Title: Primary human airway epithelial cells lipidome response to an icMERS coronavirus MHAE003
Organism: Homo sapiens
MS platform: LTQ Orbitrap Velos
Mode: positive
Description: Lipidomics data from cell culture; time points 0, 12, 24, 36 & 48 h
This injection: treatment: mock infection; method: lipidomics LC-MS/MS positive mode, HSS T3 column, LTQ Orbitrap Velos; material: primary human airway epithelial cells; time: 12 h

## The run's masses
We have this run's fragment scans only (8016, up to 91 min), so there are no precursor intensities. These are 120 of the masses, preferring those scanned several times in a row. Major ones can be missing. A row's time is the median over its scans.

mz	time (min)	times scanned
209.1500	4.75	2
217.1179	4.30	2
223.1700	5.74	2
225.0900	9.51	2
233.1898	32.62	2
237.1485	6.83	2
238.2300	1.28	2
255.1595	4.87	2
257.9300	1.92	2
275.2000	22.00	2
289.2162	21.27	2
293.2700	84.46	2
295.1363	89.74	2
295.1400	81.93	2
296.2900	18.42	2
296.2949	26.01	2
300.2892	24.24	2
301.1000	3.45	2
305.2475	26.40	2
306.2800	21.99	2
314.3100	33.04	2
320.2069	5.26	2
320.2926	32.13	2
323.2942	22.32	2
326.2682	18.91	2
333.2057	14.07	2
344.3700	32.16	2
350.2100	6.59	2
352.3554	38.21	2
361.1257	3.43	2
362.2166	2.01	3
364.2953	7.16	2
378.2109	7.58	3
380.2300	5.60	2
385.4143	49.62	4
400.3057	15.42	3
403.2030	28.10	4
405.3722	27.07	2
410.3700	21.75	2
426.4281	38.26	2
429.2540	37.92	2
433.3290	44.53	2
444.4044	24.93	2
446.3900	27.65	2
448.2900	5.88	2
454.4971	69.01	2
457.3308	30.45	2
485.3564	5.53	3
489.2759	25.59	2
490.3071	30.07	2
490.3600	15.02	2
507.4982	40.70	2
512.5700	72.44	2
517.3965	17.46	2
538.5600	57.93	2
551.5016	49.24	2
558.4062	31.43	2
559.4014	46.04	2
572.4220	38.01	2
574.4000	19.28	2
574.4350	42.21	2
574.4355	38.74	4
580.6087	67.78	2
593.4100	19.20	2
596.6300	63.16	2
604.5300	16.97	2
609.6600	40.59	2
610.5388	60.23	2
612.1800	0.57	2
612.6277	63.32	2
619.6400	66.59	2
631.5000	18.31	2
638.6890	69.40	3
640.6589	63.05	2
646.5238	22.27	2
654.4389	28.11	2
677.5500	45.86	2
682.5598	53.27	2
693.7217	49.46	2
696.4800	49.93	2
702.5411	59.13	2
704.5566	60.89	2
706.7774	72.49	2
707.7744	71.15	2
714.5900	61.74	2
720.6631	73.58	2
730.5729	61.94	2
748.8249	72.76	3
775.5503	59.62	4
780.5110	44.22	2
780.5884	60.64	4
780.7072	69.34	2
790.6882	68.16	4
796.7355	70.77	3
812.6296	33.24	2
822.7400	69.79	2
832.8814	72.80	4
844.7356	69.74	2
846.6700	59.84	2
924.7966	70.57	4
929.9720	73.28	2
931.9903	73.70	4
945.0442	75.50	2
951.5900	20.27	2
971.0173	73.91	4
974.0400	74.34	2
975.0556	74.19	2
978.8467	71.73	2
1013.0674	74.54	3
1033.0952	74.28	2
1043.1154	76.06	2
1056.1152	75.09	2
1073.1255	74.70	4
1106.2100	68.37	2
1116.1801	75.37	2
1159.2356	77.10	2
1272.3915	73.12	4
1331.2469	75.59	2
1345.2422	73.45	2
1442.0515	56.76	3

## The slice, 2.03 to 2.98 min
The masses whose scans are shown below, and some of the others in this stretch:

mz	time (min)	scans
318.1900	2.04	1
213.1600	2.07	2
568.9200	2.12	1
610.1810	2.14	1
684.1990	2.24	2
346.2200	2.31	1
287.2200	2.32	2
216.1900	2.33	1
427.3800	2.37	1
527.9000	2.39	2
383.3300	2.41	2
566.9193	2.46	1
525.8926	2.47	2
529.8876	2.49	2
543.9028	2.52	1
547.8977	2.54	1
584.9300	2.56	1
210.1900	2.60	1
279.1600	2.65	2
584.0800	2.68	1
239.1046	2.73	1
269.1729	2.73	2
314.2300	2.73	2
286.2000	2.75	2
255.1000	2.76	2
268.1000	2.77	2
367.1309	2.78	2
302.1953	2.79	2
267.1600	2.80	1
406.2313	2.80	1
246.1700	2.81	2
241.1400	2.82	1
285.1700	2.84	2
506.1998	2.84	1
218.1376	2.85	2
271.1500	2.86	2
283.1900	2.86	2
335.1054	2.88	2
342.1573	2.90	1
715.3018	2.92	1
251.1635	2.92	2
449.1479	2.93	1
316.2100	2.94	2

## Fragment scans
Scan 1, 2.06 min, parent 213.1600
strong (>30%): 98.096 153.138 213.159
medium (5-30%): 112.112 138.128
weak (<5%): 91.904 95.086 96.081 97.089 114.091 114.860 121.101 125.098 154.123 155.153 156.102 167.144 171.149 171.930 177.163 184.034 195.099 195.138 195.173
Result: Ion C11H21N2O2+, likely [M+H]+ of C11H20N2O2; structure open. Estimated probability 0.89.
Peak assignments: 95.086 C7H11+ | 96.081 C6H10N+ | 98.096 C6H12N+ | 112.112 C7H14N+ | 138.128 C9H16N+ loss of C2H5NO2 | 153.138 C9H17N2+ loss of C2H4O2 | 213.159 C11H21N2O2+ precursor

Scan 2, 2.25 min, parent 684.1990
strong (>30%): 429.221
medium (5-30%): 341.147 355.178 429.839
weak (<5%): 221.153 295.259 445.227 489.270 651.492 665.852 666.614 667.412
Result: Reads as siloxane background ion. This scan alone may not settle the call. Estimated probability 0.93.

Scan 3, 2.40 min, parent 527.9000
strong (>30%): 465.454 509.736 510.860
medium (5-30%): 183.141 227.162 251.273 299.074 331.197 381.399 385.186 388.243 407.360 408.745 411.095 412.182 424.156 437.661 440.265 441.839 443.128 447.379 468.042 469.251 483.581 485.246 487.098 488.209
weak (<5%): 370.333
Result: Reads as inorganic or metal-containing ion. This scan alone may not settle the call. Estimated probability 0.78.

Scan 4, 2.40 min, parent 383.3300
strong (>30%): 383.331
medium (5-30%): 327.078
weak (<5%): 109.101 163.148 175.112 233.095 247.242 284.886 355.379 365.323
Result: By mass alone: 163.148 C12H19+, 109.101 C8H13+.

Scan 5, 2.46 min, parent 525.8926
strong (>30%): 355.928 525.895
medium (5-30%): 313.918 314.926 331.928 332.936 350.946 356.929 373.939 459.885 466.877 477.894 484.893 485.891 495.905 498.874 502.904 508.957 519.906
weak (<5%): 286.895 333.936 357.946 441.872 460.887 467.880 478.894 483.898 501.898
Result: Reads as inorganic or metal-containing ion. Estimated probability 0.80.

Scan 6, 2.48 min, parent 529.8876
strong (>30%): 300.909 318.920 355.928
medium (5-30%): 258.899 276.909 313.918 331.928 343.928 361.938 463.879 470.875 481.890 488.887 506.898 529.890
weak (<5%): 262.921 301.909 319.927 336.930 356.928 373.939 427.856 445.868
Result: Reads as inorganic or metal-containing ion. Estimated probability 0.80.

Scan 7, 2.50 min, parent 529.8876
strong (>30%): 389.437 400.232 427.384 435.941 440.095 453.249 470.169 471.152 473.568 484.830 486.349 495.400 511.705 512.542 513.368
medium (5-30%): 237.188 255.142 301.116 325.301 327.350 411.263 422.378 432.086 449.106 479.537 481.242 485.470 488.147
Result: Reads as inorganic or metal-containing ion. This scan alone may not settle the call. Estimated probability 0.78.

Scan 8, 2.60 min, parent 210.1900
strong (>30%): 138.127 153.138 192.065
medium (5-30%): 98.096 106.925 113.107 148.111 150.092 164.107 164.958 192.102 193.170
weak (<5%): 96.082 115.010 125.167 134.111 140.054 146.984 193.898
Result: Unassigned.

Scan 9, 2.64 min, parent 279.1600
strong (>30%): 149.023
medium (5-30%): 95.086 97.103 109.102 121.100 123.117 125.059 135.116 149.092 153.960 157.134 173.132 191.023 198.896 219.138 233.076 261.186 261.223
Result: Ion C16H23O4+, likely [M+H]+ of C16H22O4; structure open. Estimated probability 0.76.
Peak assignments: 95.086 C7H11+ | 109.102 C8H13+ | 121.100 C9H13+ | 123.117 C9H15+ | 125.059 C7H9O2+ | 135.116 C10H15+ | 149.023 C8H5O3+ | 173.132 C13H17+ | 219.138 C14H19O2+ loss of C2H4O2

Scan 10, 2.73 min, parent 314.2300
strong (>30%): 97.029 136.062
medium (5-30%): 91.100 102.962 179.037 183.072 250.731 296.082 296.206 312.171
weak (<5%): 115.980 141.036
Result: Tentative composition C17H32NO4+. This scan alone may not settle the call.

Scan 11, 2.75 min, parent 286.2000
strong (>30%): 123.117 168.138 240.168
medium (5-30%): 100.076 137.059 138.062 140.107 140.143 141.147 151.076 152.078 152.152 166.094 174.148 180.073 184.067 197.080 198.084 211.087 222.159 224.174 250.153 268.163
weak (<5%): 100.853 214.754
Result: Composition C15H28NO4+; not identified further. This scan alone may not settle the call. Estimated probability 0.90.
Peak assignments: 100.076 C5H10NO+ | 123.117 C9H15+ | 137.059 C8H9O2+ | 140.107 C8H14NO+ | 140.143 C9H18N+ | 151.076 C9H11O2+ | 168.138 C10H18NO+ | 174.148 C9H20NO2+

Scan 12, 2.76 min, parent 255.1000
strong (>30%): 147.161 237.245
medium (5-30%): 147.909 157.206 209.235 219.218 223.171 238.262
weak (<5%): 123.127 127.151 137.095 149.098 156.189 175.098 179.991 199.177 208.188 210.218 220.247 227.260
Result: Tentative composition C8H19N2O5S+. This scan alone may not settle the call. Much of the strong signal is not assigned to this ion.

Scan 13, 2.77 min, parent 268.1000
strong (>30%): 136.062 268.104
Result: Tentative composition C13H18NO3S+. This scan alone may not settle the call. Much of the strong signal is not assigned to this ion.

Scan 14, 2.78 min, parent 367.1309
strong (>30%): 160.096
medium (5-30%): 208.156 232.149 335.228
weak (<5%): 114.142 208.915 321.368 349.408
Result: Tentatively COC(=O)C(NC(=O)Cc1ccccc1)C1NC(C(=O)O)C(C)(C)S1 (C17H22N2O5S, [M+H]+). This scan alone may not settle the call. Estimated probability 0.67.
Peak assignments: 160.096 C7H14NO3+ | 208.156 C12H20N2O+•
Possible structures for C17H22N2O5S [M+H]+ (probability): COC(=O)C(NC(=O)Cc1ccccc1)C1NC(C(=O)O)C(C)(C)S1 (67%) | something else (33%)

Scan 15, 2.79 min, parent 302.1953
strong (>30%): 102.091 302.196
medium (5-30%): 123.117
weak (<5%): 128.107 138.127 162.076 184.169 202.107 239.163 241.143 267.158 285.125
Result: [M+H]+ of C15H27NO5; a weak lead is CC1(C)CC(OC(=O)CCC(=O)O)CC(C)(C)N1CCO or something close to it. Estimated probability 0.51.
Peak assignments: 102.091 C5H12NO+ | 123.117 C9H15+ | 202.107 C9H16NO4+ | 302.196 C15H28NO5+ precursor

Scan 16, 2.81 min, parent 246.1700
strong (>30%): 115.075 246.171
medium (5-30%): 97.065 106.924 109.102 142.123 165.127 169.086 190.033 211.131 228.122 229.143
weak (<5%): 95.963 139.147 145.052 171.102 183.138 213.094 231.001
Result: Tentative composition C12H24NO4+. Estimated probability 0.89.
Peak assignments: 97.065 C6H9O+ | 109.102 C8H13+ | 115.075 C6H11O2+ | 142.123 C8H16NO+ | 165.127 C11H17O+ | 169.086 C9H13O3+ | 171.102 C9H15O3+ loss of C3H9NO | 183.138 C11H19O2+ loss of CH5NO2 | 211.131 C12H19O3+ loss of H2O + NH3 | 229.143 C12H21O4+ loss of NH3 | 246.171 C12H24NO4+ precursor

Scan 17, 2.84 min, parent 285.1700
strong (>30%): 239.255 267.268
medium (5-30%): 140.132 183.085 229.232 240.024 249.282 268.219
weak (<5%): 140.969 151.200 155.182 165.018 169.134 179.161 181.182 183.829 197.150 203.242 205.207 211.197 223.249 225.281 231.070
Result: Composition C15H25O5+; not identified further. This scan alone may not settle the call. Much of the strong signal is not assigned to this ion.

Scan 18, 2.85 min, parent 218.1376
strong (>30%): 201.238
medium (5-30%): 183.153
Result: Tentative composition C10H20NO4+. Much of the strong signal is not assigned to this ion.

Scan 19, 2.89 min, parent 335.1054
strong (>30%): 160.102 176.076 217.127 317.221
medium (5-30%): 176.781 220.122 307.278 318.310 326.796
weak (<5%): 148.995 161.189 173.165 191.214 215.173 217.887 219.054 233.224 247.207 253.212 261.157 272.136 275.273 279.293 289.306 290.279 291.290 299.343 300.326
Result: Composition C16H19N2O4S+; not identified further. This scan alone may not settle the call. Much of the strong signal is not assigned to this ion.

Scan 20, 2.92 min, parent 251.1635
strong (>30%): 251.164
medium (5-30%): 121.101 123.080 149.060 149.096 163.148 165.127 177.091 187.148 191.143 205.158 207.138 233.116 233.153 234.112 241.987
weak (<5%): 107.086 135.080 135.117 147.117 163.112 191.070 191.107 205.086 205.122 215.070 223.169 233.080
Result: Ion C15H23O3+, likely [M+H]+ of C15H22O3; structure open. Estimated probability 0.89.
Peak assignments: 107.086 C8H11+ | 121.101 C9H13+ | 123.080 C8H11O+ | 135.080 C9H11O+ | 135.117 C10H15+ | 147.117 C11H15+ | 149.060 C9H9O2+ | 149.096 C10H13O+ | 163.112 C11H15O+ loss of C4H8O2 | 163.148 C12H19+ loss of C3H4O3 | 165.127 C11H17O+ loss of C4H6O2 | 177.091 C11H13O2+ loss of C4H10O | 187.148 C14H19+ loss of CH2O2 + H2O | 191.107 C12H15O2+ loss of C3H8O | 191.143 C13H19O+ loss of C2H4O2 | 205.122 C13H17O2+ loss of C2H6O | 205.158 C14H21O+ loss of CH2O2 | 207.138 C13H19O2+ loss of C2H4O | 223.169 C14H23O2+ loss of CO | 233.153 C15H21O2+ loss of H2O | 251.164 C15H23O3+ precursor

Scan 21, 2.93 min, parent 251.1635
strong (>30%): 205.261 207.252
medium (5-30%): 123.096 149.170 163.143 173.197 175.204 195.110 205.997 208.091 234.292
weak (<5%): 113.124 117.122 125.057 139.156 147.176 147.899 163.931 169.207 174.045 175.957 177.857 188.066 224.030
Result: Composition C15H23O3+; not identified further. This scan alone may not settle the call. Much of the strong signal is not assigned to this ion.

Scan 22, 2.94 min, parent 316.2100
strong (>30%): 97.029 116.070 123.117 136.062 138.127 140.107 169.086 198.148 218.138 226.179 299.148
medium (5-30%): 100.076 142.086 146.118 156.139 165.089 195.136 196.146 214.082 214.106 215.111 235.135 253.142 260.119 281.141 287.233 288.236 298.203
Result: Tentative composition C16H30NO5+. Estimated probability 0.86.
Peak assignments: 97.029 C5H5O2+ | 100.076 C5H10NO+ | 116.070 C5H10NO2+ | 123.117 C9H15+ | 138.127 C9H16N+ | 140.107 C8H14NO+ | 142.086 C7H12NO2+ | 146.118 C7H16NO2+ | 169.086 C9H13O3+ | 198.148 C11H20NO2+ | 214.082 C10H14O5+• | 218.138 C10H20NO4+ loss of C6H10O | 226.179 C13H24NO2+ loss of C3H6O3 | 253.142 C14H21O4+ | 298.203 C16H28NO4+ loss of H2O
Possible structures for C16H26O5 [M+NH4]+ (probability): Artemether, COC1OC2OC3(C)CCC4C(C)CCC(C1C)C24OO3 (10%) | something else (90%)

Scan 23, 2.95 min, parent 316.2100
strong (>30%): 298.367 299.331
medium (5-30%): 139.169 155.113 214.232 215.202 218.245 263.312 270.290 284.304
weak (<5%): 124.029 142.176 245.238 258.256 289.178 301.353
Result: Tentative composition C16H30NO5+. This scan alone may not settle the call. Much of the strong signal is not assigned to this ion.

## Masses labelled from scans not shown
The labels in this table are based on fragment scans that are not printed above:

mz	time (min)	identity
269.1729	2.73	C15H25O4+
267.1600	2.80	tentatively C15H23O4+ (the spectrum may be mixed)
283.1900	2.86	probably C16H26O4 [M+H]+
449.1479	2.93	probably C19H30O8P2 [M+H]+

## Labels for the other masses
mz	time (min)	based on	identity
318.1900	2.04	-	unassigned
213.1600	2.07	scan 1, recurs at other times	probably C11H20N2O2 [M+H]+ (perhaps background, or a peak's tail)
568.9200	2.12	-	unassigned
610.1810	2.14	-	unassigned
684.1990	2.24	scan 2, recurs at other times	probably a siloxane background ion (perhaps background, or a peak's tail)
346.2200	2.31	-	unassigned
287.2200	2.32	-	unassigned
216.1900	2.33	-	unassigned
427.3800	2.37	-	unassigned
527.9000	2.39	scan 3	probably an inorganic or metal-containing ion
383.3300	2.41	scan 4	unassigned
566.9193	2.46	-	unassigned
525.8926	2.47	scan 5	probably an inorganic or metal-containing ion
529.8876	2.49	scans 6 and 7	probably an inorganic or metal-containing ion
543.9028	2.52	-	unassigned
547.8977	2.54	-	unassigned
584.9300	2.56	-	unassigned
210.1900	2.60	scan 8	unassigned
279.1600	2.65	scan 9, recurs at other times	probably C16H22O4 [M+H]+ (perhaps background, or a peak's tail)
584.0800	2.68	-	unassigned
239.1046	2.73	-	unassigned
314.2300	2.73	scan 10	tentatively C17H32NO4+
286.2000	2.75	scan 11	probably C15H28NO4+
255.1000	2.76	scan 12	tentatively C8H19N2O5S+ (the spectrum may be mixed)
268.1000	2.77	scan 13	tentatively C13H18NO3S+ (the spectrum may be mixed)
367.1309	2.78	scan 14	tentatively COC(=O)C(NC(=O)Cc1ccccc1)C1NC(C(=O)O)C(C)(C)S1, C17H22N2O5S [M+H]+
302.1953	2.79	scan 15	tentatively CC1(C)CC(OC(=O)CCC(=O)O)CC(C)(C)N1CCO or an isomer, C15H27NO5 [M+H]+, usually a lab contaminant
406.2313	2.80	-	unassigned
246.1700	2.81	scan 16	tentatively C12H24NO4+
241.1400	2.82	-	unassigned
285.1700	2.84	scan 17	probably C15H25O5+ (the spectrum may be mixed)
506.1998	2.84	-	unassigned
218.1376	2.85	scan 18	tentatively C10H20NO4+ (the spectrum may be mixed)
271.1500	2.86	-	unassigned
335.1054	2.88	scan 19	probably C16H19N2O4S+ (the spectrum may be mixed)
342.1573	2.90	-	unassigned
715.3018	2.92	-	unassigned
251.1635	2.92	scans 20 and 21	probably C15H22O3 [M+H]+
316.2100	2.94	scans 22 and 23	tentatively C16H30NO5+